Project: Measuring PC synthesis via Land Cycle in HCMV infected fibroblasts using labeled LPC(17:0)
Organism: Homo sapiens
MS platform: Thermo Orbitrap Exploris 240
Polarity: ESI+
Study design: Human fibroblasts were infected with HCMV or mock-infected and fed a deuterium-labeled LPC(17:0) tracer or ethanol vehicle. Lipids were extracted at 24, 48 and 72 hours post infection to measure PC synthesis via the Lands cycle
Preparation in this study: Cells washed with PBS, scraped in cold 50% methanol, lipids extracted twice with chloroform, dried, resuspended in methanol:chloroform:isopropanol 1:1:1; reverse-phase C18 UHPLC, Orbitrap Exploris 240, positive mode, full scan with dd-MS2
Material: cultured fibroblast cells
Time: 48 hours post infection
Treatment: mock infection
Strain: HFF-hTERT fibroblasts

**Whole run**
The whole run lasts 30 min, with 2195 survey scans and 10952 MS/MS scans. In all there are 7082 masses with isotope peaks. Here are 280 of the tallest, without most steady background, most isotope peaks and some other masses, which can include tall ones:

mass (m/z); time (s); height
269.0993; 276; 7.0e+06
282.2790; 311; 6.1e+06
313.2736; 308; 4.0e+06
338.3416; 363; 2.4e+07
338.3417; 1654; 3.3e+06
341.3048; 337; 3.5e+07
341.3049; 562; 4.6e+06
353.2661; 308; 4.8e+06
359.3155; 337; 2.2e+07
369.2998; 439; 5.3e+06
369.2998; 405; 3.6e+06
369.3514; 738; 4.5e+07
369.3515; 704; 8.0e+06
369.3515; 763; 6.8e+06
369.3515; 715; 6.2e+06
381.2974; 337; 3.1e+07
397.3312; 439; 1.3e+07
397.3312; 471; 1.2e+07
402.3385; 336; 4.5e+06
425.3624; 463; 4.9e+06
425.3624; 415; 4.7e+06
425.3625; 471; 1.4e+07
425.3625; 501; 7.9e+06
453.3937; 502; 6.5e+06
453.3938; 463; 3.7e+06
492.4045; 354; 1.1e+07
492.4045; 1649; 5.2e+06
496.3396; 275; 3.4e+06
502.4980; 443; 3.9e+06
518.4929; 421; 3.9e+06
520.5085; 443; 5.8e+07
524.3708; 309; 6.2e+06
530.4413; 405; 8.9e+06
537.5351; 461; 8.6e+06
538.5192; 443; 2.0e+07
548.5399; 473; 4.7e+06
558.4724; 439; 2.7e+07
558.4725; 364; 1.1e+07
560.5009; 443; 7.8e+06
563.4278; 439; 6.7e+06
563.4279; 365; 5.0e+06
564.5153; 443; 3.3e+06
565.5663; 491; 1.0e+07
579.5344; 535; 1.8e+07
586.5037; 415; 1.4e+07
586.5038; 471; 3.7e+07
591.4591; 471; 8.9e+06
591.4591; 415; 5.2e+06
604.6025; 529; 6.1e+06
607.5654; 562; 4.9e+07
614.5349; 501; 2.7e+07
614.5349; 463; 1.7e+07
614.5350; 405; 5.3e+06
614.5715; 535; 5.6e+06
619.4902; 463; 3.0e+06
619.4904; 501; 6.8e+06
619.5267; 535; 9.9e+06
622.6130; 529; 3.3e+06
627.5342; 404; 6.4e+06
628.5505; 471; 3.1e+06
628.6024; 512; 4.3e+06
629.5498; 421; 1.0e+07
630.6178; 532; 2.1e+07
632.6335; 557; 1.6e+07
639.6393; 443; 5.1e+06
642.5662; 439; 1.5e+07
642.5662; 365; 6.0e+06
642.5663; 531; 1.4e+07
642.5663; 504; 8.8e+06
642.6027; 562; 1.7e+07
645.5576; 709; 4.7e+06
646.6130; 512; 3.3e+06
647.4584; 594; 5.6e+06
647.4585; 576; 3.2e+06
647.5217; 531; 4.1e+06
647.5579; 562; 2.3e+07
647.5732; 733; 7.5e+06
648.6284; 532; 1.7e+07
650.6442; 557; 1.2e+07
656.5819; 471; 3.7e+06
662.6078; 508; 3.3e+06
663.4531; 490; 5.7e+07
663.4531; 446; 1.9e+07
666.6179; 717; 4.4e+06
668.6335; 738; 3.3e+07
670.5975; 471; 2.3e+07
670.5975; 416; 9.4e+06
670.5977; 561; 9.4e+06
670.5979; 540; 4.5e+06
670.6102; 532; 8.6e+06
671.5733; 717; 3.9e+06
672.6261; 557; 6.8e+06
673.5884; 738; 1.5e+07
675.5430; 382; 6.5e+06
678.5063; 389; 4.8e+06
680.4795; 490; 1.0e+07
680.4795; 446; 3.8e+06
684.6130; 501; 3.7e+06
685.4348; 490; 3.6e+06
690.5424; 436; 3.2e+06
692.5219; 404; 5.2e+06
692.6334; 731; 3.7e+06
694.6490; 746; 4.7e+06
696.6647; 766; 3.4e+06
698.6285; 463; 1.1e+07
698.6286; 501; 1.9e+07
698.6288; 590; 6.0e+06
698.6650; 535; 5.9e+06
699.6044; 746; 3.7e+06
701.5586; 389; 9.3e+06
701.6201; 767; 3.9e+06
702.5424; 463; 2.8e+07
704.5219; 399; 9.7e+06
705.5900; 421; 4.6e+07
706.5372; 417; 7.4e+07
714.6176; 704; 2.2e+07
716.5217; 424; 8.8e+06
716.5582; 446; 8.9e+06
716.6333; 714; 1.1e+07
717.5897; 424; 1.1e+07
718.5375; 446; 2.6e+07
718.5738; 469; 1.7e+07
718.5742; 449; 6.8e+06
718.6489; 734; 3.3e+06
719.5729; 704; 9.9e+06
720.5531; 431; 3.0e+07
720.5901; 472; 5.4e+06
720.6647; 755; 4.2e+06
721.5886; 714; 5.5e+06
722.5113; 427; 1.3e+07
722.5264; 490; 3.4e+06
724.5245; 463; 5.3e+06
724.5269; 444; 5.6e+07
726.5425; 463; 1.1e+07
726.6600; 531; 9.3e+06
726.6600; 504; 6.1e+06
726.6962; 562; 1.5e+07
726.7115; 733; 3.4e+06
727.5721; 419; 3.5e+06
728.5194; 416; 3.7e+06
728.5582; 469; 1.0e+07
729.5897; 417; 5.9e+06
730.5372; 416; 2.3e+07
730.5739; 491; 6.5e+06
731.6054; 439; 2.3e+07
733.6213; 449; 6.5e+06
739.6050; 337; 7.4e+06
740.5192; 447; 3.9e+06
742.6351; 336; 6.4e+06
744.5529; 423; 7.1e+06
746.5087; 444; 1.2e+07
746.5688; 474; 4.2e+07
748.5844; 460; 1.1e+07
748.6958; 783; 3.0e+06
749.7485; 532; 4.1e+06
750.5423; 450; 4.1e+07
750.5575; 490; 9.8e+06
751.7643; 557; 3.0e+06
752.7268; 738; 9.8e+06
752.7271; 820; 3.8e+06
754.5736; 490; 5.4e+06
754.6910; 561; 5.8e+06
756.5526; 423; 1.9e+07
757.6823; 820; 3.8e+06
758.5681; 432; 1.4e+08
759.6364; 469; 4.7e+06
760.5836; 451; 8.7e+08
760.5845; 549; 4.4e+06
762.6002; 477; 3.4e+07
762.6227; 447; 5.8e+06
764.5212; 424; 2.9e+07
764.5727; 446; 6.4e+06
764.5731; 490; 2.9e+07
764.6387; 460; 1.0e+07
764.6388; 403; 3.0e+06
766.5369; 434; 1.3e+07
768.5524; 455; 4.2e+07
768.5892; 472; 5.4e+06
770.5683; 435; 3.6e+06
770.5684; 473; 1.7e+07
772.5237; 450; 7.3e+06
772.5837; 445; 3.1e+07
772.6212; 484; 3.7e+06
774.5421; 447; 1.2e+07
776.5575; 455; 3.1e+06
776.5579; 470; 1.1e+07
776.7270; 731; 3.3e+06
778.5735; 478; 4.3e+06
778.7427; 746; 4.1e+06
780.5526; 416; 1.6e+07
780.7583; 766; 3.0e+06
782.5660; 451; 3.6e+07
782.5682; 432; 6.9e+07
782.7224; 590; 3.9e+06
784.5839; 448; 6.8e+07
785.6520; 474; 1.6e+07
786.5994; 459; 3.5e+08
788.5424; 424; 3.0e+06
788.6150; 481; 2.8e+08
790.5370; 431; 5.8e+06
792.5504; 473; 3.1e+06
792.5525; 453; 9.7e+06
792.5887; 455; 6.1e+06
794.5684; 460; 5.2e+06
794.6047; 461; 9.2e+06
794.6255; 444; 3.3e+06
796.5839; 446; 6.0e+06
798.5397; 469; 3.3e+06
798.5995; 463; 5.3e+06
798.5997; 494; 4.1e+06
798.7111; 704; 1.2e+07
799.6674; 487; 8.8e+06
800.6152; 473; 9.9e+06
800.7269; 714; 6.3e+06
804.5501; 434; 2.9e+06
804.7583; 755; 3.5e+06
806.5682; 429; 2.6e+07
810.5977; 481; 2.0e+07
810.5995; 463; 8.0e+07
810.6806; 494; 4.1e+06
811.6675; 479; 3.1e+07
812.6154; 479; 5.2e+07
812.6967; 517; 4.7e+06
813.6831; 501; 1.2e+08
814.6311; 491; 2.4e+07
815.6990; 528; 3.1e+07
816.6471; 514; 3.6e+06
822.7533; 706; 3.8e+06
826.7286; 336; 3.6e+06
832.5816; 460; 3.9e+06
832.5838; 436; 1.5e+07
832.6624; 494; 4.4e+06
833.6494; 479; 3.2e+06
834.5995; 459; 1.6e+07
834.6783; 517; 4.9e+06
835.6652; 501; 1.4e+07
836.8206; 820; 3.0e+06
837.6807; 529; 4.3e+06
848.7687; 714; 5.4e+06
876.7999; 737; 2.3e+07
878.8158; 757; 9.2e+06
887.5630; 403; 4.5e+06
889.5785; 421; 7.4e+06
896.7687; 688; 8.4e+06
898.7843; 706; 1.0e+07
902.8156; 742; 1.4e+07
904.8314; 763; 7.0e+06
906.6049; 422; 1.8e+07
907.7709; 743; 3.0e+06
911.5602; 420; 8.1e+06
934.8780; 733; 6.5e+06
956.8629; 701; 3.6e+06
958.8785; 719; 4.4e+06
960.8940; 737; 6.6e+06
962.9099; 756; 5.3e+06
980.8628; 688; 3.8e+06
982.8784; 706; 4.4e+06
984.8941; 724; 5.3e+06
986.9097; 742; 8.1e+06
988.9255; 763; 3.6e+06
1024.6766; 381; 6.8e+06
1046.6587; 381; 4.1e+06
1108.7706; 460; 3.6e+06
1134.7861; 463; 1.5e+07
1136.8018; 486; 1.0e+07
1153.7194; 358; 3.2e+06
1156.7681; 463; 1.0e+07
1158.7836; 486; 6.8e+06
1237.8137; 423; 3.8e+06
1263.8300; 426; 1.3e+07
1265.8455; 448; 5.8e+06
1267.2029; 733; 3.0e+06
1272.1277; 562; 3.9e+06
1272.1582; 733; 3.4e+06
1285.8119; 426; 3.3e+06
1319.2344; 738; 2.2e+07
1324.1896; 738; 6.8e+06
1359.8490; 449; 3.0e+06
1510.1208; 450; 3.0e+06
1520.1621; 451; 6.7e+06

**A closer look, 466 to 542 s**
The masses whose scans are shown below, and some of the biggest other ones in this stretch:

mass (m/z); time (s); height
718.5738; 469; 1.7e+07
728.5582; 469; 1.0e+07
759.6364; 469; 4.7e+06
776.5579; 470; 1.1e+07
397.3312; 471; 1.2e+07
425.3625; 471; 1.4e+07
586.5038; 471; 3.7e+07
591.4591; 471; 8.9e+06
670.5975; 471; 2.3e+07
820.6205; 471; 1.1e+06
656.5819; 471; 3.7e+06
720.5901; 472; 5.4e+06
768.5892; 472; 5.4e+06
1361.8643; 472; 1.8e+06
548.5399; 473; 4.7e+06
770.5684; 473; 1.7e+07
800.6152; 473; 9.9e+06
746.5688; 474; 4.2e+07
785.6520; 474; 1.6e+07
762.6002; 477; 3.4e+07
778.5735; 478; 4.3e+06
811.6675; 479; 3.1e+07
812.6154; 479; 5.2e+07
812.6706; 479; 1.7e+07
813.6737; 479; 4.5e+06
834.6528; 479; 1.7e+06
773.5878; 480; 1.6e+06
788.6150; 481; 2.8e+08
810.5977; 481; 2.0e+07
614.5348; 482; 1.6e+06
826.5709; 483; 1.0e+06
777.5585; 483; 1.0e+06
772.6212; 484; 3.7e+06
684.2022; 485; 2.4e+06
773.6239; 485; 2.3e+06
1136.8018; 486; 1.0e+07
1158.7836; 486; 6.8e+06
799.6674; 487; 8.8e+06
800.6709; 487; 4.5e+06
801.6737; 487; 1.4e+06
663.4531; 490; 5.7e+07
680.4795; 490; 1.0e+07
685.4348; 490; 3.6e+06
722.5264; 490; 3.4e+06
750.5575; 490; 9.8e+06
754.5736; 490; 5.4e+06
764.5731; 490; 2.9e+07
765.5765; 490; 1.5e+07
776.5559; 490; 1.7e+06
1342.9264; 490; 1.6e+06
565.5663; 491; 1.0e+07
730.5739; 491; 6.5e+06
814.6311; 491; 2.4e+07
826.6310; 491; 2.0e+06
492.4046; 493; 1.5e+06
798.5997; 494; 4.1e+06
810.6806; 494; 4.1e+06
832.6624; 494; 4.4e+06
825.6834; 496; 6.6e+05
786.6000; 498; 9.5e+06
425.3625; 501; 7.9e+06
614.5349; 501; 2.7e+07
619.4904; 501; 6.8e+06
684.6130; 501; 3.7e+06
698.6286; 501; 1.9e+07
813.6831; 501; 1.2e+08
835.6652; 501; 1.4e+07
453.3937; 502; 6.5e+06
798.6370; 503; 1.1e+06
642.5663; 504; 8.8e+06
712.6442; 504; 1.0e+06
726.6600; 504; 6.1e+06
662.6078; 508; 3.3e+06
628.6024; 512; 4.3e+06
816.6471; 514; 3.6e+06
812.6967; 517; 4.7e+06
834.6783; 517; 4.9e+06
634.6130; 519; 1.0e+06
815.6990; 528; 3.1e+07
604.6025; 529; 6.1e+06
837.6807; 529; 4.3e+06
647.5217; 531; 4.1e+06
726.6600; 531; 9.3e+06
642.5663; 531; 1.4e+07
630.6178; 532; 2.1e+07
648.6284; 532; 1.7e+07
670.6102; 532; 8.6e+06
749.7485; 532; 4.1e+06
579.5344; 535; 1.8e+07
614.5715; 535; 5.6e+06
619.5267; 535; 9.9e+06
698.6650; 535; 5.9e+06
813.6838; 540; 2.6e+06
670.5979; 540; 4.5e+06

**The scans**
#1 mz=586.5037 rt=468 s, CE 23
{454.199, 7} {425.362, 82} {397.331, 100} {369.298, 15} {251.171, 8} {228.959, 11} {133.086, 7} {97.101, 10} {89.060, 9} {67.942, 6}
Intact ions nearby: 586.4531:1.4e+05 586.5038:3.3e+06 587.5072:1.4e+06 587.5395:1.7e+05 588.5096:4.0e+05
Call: C34H68NO6+; most likely C34H64O6 as [M+NH4]+. No structure assigned.
Peaks:
425.362: C26H49O4+ (C8H19NO2 lost)
397.331: C24H45O4+ (C10H23NO2 lost)
97.101: C7H13+

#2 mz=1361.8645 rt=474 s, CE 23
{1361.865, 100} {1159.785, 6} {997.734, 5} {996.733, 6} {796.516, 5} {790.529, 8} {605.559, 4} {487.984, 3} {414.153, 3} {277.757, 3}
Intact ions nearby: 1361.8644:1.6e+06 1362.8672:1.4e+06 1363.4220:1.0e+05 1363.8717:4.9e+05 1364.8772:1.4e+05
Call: Ion formula C68H126N2NaO23+; adduct and structure open. Likely class: Sphingolipids. Another ion of the same compound would help confirm this.
Peaks:
1361.865: C68H126N2NaO23+ (precursor)
997.734: C58H102NaO11+

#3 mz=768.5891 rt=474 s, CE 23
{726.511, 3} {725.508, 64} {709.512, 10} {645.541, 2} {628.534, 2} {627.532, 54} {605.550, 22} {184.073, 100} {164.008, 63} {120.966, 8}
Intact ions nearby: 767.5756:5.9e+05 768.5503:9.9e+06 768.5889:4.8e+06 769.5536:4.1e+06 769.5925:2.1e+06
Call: Ion formula C44H83NO7P+; adduct and structure open. A better scan would help confirm this. The spectrum may be mixed.

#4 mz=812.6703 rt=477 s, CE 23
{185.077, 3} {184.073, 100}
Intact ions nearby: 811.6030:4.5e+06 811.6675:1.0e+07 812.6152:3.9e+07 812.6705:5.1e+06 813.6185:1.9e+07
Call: Likely the lipid SM 42:3;O2 (C47H91N2O6P, [M+H]+). The selected precursor is its M+1 isotope peak. The spectrum may be mixed.

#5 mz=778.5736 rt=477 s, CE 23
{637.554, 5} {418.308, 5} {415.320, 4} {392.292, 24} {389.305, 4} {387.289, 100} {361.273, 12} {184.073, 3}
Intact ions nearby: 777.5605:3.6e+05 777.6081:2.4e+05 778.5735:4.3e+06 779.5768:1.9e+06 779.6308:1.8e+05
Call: Tentatively the lipid PE O-40:6 (C45H80NO7P, [M+H]+).
Peaks:
637.554: C43H73O3+ (C2H8NO4P lost)
418.308: C22H45NO4P+
392.292: C20H43NO4P+
389.305: C25H41O3+
387.289: C25H39O3+
361.273: C23H37O3+

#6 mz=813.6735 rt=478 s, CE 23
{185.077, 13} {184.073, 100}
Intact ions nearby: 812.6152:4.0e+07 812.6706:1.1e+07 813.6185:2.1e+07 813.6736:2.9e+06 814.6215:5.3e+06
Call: Likely the lipid SM 42:3;O2 (C47H91N2O6P, [M+H]+). The selected precursor is its M+2 isotope peak. The spectrum may be mixed.

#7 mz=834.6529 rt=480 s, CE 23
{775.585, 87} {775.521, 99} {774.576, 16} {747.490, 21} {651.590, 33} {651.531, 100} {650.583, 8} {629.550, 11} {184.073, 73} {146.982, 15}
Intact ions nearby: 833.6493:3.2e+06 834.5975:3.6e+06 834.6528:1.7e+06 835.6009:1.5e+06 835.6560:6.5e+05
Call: Ion formula C47H91N2NaO6P+; adduct and structure open. The selected precursor is its M+1 isotope peak. The spectrum may be mixed.

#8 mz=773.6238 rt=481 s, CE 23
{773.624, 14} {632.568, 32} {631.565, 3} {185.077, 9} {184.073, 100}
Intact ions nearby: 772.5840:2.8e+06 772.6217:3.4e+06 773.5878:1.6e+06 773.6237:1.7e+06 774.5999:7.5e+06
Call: [M+H]+ of PC O-36:2, C44H86NO7P. The selected precursor is its M+1 isotope peak. The spectrum may be mixed.

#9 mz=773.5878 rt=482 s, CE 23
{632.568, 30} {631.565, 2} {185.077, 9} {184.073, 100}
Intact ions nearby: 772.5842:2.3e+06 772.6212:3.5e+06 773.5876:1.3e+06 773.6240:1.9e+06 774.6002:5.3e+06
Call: Ion formula C43H83NO8P+; adduct and structure open. Likely class: Glycerophospholipids. The selected precursor is its M+1 isotope peak. The spectrum may be mixed.

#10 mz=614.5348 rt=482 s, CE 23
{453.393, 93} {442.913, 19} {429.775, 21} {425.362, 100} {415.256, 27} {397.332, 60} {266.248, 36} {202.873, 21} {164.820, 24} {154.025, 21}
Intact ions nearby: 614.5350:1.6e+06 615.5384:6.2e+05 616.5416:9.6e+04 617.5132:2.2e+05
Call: Best ion formula, uncertain: C36H72NO6+.
Peaks:
453.393: C28H53O4+ (C8H19NO2 lost)
425.362: C26H49O4+ (C10H23NO2 lost)
397.332: C24H45O4+
266.248: C17H32NO+

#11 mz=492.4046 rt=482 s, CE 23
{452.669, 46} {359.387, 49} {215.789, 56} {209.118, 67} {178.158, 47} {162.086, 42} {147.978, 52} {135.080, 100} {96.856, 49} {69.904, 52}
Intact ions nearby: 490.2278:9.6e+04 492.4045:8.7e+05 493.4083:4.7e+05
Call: Best ion formula, uncertain: C30H54NO4+. Some main peaks are unassigned, so the spectrum may be mixed.

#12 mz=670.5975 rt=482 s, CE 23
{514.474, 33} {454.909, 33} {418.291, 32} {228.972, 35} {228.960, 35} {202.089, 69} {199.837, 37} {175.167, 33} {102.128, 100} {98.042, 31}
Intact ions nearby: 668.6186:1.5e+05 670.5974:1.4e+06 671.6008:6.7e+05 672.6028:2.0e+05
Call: Best ion formula, uncertain: C40H80NO6+. A better scan would help confirm this. Some main peaks are unassigned, so the spectrum may be mixed.

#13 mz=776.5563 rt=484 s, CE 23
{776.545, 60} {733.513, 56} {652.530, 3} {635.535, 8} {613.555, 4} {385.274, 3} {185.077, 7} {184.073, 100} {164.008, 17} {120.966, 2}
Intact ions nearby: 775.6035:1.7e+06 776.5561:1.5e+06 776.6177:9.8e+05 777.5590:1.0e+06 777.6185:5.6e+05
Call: Ion formula C43H80NNaO7P+; adduct and structure open. Likely class: Glycerophospholipids. Another ion of the same compound would help confirm this.
Peaks:
733.513: C41H75NaO7P+ (C2H5N lost)
635.535: C41H72NaO3+ (C2H8NO4P lost)
164.008: C2H8NNaO4P+

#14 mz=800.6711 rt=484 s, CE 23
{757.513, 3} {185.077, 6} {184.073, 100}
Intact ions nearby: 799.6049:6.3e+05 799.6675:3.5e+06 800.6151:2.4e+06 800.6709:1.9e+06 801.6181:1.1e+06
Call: Likely the lipid SM 41:2;O2 (C46H91N2O6P, [M+H]+). The selected precursor is its M+1 isotope peak. The spectrum may be mixed.

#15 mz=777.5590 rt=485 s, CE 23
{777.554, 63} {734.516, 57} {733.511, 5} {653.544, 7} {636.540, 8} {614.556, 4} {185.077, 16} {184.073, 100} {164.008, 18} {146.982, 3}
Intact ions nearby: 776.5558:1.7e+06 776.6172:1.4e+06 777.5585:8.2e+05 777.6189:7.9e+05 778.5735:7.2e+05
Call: Best ion formula, uncertain: C45H79NO7P+. The selected precursor is its M+1 isotope peak.

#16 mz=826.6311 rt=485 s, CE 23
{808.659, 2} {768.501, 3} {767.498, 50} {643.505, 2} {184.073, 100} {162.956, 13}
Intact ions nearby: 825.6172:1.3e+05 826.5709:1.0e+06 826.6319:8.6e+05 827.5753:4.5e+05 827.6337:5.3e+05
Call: C47H89NO8P+; most likely C47H88NO8P as [M+H]+. No structure assigned. Likely class: Glycerophospholipids. A better scan would help confirm this. The spectrum may be mixed.
Peaks:
184.073: C5H15NO4P+

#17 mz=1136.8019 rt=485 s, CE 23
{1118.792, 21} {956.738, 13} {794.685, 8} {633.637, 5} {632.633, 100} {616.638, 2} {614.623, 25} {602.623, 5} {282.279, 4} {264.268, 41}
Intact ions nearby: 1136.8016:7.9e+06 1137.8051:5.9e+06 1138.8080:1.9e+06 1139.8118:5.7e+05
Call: C60H114NO18+; most likely C60H113NO18 as [M+H]+. No structure assigned.
Peaks:
1118.792: C60H112NO17+ (H2O lost)
956.738: C54H102NO12+ (C6H12O6 lost)
794.685: C48H92NO7+
632.633: C42H82NO2+
282.279: C18H36NO+
264.268: C18H34N+
Ranked candidates for C60H113NO18 [M+H]+:
0.22 CCCCCCCCCCCCCC=CC(O)C(COC1OC(CO)C(OC2OC(CO)C(OC3OC(CO)C(O)C(O)C3O)C(O)C2O)C(O)C1O)NC(=O)CCCCCCCCCCCCCCCCCCCCCCC
0.11 CCCCCCCCCCCCCC=CC(O)C(COC1OC(CO)C(O)C(OC2OC(CO)C(O)C(O)C2O)C1OC1OC(CO)C(O)C(O)C1O)NC(=O)CCCCCCCCCCCCCCCCCCCCCCC
0.09 CCCCCCCCCCCCCC=CC(O)C(COC1OC(COC2OC(CO)C(OC3OC(CO)C(O)C(O)C3O)C(O)C2O)C(O)C(O)C1O)NC(=O)CCCCCCCCCCCCCCCCCCCCCCC
0.08 iGb3Cer d18:1/24:0, CCCCCCCCCCCCCC=CC(O)C(COC1OC(CO)C(OC2OC(CO)C(O)C(OC3OC(CO)C(O)C(O)C3O)C2O)C(O)C1O)NC(=O)CCCCCCCCCCCCCCCCCCCCCCC
0.50 other

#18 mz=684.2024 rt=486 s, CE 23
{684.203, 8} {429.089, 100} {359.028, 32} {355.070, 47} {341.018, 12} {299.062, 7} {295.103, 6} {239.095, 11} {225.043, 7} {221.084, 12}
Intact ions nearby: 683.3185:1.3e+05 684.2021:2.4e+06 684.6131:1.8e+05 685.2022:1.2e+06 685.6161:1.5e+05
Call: Reads as siloxane background ion.

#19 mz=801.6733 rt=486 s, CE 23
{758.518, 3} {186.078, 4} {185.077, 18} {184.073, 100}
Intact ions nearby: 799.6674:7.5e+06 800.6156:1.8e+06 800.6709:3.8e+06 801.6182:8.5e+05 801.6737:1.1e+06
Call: Likely the lipid SM 41:2;O2 (C46H91N2O6P, [M+H]+). The selected precursor is its M+2 isotope peak.

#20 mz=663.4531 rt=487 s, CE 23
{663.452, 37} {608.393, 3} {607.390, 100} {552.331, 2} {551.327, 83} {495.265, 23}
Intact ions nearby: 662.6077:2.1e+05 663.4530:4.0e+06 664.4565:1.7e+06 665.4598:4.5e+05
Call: [M+H]+ of C42H63O4P, probably Tris(2,4-di-tert-butylphenyl)phosphate, CC(C)(C)c1ccc(OP(=O)(Oc2ccc(C(C)(C)C)cc2C(C)(C)C)Oc2ccc(C(C)(C)C)cc2C(C)(C)C)c(C(C)(C)C)c1. Likely class: Organic phosphoric acids and derivatives.
Peaks:
663.452: C42H64O4P+ (precursor)
607.390: C38H56O4P+ (C4H8 lost)
551.327: C34H48O4P+ (C8H16 lost)
495.265: C30H40O4P+ (C12H24 lost)
Ranked candidates for C42H63O4P [M+H]+:
0.78 Tris(2,4-di-tert-butylphenyl)phosphate, CC(C)(C)c1ccc(OP(=O)(Oc2ccc(C(C)(C)C)cc2C(C)(C)C)Oc2ccc(C(C)(C)C)cc2C(C)(C)C)c(C(C)(C)C)c1
0.22 other

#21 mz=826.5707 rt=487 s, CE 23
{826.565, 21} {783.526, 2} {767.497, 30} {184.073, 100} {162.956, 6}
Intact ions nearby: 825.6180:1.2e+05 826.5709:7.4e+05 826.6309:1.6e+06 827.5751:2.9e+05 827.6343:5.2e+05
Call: Likely the lipid PC 36:1 (C44H86NO8P, [M+K]+). Another ion of the same compound would help confirm this. The spectrum may be mixed.
Peaks:
826.565: C44H86KNO8P+ (precursor)
767.497: C41H77KO8P+ (C3H9N lost)
162.956: C2H5KO4P+

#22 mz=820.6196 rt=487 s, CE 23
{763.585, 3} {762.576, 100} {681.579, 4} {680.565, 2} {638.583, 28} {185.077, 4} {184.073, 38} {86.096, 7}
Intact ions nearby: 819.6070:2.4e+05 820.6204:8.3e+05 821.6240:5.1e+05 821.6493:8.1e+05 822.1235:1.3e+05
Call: Ion formula C48H87NO7P+; adduct and structure open. A better scan would help confirm this.

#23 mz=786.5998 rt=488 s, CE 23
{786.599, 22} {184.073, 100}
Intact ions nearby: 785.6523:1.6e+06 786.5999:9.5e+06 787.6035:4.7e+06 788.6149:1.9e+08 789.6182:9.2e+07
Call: Best ion formula, uncertain: C44H85NO8P+. Likely class: Glycerophospholipids.
Peaks:
786.599: C44H85NO8P+ (precursor)
184.073: C5H15NO4P+

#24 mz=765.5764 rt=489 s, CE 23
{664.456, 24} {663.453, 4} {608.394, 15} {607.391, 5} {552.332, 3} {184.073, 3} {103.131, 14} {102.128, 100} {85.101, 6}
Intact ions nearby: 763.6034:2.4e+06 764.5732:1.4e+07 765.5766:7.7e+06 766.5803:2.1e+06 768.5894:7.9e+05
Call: Best ion formula, uncertain: C43H83NaO7P+. Another ion of the same compound would help confirm this. Some main peaks are unassigned, so the spectrum may be mixed.

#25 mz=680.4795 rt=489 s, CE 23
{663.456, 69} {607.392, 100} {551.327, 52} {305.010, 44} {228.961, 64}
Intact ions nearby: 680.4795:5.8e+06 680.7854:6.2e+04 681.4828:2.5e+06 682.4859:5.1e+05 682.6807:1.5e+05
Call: Appears at about the same time as scan 20, and together they fit one molecule, C42H63O4P, as [M+H]+ there and [M+NH4]+ here. [M+NH4]+ of C42H63O4P; best candidate, uncertain: Tris(2,4-di-tert-butylphenyl)phosphate, CC(C)(C)c1ccc(OP(=O)(Oc2ccc(C(C)(C)C)cc2C(C)(C)C)Oc2ccc(C(C)(C)C)cc2C(C)(C)C)c(C(C)(C)C)c1.

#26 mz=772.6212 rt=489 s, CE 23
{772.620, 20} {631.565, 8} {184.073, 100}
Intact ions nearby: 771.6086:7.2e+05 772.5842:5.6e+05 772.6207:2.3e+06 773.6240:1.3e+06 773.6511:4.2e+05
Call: Likely the lipid PC O-36:2 (C44H86NO7P, [M+H]+).
Peaks:
772.620: C44H87NO7P+ (precursor)
631.565: C41H75O4+
184.073: C5H15NO4P+

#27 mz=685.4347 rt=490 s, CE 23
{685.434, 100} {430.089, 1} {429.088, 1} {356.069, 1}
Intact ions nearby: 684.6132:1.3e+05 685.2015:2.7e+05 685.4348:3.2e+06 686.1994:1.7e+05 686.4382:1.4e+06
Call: Elutes with scan 20, and the two masses fit one molecule, C42H63O4P, as [M+H]+ there and [M+Na]+ here. The ion is then C42H63NaO4P+.

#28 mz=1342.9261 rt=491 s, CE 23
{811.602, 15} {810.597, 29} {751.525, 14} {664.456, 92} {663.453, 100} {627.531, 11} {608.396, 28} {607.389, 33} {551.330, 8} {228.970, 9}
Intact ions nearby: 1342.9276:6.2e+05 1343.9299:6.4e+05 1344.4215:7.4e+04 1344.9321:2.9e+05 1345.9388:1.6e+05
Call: Comes out with scan 20, and together they fit one molecule, C42H63O4P, as [M+H]+ there and [2M+NH4]+ here. The ion is then C84H130NO8P2+.

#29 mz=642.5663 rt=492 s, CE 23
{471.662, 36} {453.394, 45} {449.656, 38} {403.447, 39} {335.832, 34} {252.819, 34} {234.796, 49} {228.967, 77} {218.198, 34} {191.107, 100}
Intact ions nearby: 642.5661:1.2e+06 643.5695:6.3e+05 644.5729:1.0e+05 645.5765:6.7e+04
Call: Best ion formula, uncertain: C38H76NO6+. A better scan would help confirm this.

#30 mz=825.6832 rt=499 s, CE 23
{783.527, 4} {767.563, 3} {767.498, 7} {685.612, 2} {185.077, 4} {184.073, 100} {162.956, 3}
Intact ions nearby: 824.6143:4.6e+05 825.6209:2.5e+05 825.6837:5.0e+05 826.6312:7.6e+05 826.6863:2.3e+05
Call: Ion formula C48H94N2O6P+; adduct and structure open.
Peaks:
184.073: C5H15NO4P+

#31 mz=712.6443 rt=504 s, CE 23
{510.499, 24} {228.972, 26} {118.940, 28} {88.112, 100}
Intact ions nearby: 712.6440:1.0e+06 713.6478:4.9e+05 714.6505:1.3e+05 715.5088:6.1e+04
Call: Ion formula C43H86NO6+; adduct and structure open.

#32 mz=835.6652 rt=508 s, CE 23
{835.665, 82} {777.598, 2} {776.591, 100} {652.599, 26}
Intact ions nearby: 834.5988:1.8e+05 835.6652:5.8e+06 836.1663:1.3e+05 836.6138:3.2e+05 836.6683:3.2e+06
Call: Likely the lipid SM 42:2;O2 (C47H93N2O6P, [M+Na]+).
Peaks:
835.665: C47H93N2NaO6P+ (precursor)
776.591: C44H84NNaO6P+ (C3H9N lost)
652.599: C42H79NNaO2+ (C5H14NO4P lost)

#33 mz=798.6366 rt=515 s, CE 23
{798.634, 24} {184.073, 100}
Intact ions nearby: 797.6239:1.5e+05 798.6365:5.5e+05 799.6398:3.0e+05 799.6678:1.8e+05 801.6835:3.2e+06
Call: C46H89NO7P+; most likely C46H88NO7P as [M+H]+. No structure assigned. Likely class: Glycerophospholipids.
Peaks:
798.634: C46H89NO7P+ (precursor)
184.073: C5H15NO4P+

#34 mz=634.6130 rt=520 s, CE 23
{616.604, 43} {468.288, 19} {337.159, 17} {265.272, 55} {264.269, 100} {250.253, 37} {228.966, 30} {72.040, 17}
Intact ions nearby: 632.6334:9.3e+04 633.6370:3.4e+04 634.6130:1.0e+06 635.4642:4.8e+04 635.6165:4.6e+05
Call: [M+H]+ of Cer 41:2;O2, C41H79NO3.
Peaks:
616.604: C41H78NO2+ (H2O lost)
264.269: C18H34N+
250.253: C17H32N+

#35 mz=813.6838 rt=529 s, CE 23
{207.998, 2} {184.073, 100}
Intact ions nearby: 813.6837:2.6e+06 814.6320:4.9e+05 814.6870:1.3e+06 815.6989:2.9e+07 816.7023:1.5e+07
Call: C47H94N2O6P+; most likely C47H93N2O6P as [M+H]+. No structure assigned. Likely class: Sphingolipids.
Peaks:
184.073: C5H15NO4P+

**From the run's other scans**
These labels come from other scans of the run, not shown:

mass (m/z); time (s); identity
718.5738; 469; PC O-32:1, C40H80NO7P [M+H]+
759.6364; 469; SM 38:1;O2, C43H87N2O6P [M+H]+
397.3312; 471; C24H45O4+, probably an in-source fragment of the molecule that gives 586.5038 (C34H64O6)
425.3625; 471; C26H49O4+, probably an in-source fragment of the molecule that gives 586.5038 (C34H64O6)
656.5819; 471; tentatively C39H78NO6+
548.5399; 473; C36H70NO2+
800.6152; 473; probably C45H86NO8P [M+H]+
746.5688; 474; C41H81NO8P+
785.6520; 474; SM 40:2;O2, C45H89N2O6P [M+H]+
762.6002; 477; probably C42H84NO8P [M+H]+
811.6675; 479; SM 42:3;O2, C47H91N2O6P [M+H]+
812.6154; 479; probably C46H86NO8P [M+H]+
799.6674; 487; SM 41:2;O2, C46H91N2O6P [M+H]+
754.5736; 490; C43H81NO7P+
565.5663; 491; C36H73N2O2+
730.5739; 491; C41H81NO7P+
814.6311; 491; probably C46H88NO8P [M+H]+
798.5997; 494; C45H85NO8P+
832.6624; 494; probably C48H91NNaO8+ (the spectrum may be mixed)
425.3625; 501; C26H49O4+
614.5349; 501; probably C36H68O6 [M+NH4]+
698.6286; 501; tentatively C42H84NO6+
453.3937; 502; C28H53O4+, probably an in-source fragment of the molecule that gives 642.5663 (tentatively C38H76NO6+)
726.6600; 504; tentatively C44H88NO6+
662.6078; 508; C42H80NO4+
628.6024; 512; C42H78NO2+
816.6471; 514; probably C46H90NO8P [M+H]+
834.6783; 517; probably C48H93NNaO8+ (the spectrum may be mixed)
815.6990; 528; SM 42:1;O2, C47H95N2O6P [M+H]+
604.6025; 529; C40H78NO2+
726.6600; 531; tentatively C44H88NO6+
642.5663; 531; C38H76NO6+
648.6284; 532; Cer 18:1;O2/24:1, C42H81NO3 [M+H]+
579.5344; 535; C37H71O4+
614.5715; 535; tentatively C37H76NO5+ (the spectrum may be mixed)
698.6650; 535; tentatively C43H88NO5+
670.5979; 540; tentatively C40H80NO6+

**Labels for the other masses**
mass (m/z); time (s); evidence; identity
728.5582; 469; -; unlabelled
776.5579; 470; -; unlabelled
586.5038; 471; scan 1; probably C34H64O6 [M+NH4]+
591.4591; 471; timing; probably [M+Na]+ of the molecule that gives 586.5038 (C34H64O6)
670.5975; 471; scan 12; tentatively C40H80NO6+ (the spectrum may be mixed)
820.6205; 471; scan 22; probably C48H87NO7P+
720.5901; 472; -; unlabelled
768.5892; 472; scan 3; probably C44H83NO7P+ (the spectrum may be mixed)
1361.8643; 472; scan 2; probably C68H126N2NaO23+
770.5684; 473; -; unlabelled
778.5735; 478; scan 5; tentatively PE O-40:6, C45H80NO7P [M+H]+
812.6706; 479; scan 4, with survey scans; probably an isotope peak of 811.6675
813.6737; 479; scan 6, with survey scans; probably an isotope peak of 811.6675
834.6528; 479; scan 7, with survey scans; probably an isotope peak of 833.6494
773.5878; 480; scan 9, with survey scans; probably an isotope peak of 772.5843
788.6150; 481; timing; probably [M+H]+ of the molecule that gives 826.5709 (likely PC 36:1)
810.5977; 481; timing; probably [M+Na]+ of the molecule that gives 826.5709 (likely PC 36:1)
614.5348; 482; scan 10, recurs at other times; tentatively C36H72NO6+ (perhaps background, or a peak's tail)
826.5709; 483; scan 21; likely PC 36:1, C44H86NO8P [M+K]+ (the spectrum may be mixed)
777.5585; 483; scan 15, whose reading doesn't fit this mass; unlabelled
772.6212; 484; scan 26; likely PC O-36:2, C44H86NO7P [M+H]+
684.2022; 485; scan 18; probably a siloxane background ion
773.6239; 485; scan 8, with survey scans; probably an isotope peak of 772.6212
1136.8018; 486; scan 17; probably C60H113NO18 [M+H]+
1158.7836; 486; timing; probably [M+Na]+ of the molecule that gives 1136.8018 (C60H113NO18)
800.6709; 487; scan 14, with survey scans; probably an isotope peak of 799.6674
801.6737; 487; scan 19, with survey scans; probably an isotope peak of 799.6674
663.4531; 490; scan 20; likely Tris(2,4-di-tert-butylphenyl)phosphate, C42H63O4P [M+H]+, usually a lab contaminant
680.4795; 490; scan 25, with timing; probably [M+NH4]+ of the molecule that gives 663.4531 (likely Tris(2,4-di-tert-butylphenyl)phosphate), usually a lab contaminant
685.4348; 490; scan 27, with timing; probably [M+Na]+ of the molecule that gives 663.4531 (likely Tris(2,4-di-tert-butylphenyl)phosphate), usually a lab contaminant
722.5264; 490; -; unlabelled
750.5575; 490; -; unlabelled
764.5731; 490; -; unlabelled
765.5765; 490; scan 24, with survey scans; probably an isotope peak of 764.5731, and not the ion that its scan alone suggests
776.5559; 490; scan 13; probably C43H80NNaO7P+
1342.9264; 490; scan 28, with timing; probably [2M+NH4]+ of the molecule that gives 663.4531 (likely Tris(2,4-di-tert-butylphenyl)phosphate), usually a lab contaminant
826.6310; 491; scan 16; probably C47H88NO8P [M+H]+ (the spectrum may be mixed)
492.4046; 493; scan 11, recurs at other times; tentatively C30H54NO4+ (the spectrum may be mixed) (perhaps background, or a peak's tail)
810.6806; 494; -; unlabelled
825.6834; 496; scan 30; C48H94N2O6P+
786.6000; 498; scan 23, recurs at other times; tentatively C44H85NO8P+ (perhaps background, or a peak's tail)
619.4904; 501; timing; probably [M+Na]+ of the molecule that gives 614.5349 (C36H68O6)
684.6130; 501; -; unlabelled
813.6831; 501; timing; probably [M+H]+ of the molecule that gives 835.6652 (likely SM 42:2;O2)
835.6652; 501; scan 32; likely SM 42:2;O2, C47H93N2O6P [M+Na]+
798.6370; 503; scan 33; probably C46H88NO7P [M+H]+
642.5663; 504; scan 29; tentatively C38H76NO6+
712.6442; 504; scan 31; C43H86NO6+
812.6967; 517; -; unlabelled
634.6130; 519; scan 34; Cer 41:2;O2, C41H79NO3 [M+H]+
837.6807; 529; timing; probably [M+Na]+ of the molecule that gives 815.6990 (SM 42:1;O2)
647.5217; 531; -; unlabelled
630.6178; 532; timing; probably [M+H-H2O]+ of the molecule that gives 648.6284 (Cer 18:1;O2/24:1)
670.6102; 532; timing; probably [M+Na]+ of the molecule that gives 648.6284 (Cer 18:1;O2/24:1)
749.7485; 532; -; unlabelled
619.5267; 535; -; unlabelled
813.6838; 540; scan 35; probably C47H93N2O6P [M+H]+

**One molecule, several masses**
- At 471 s, 4 masses probably come from one molecule, C34H64O6: 586.5038 [M+NH4]+, 591.4591 [M+Na]+, 397.3312 fragment and 425.3625 fragment.
- At 483 s, 3 masses probably come from one molecule, likely PC 36:1 (C44H86NO8P): 826.5709 [M+K]+, 788.6150 [M+H]+ and 810.5977 [M+Na]+.
- At 486 s, 2 masses probably come from one molecule, C60H113NO18: 1136.8018 [M+H]+ and 1158.7836 [M+Na]+.
- At 490 s, 4 masses probably come from one molecule, likely Tris(2,4-di-tert-butylphenyl)phosphate (C42H63O4P), usually a lab contaminant: 663.4531 [M+H]+, 685.4348 [M+Na]+, 680.4795 [M+NH4]+ and 1342.9264 [2M+NH4]+.
- At 501 s, 2 masses probably come from one molecule, likely SM 42:2;O2 (C47H93N2O6P): 835.6652 [M+Na]+ and 813.6831 [M+H]+.
- At 501 s, 2 masses probably come from one molecule, C36H68O6: 614.5349 [M+NH4]+ and 619.4904 [M+Na]+.
- At 528 s, 2 masses probably come from one molecule, SM 42:1;O2 (C47H95N2O6P): 815.6990 [M+H]+ and 837.6807 [M+Na]+.
- At 532 s, 3 masses probably come from one molecule, Cer 18:1;O2/24:1 (C42H81NO3): 648.6284 [M+H]+, 670.6102 [M+Na]+ and 630.6178 [M+H-H2O]+.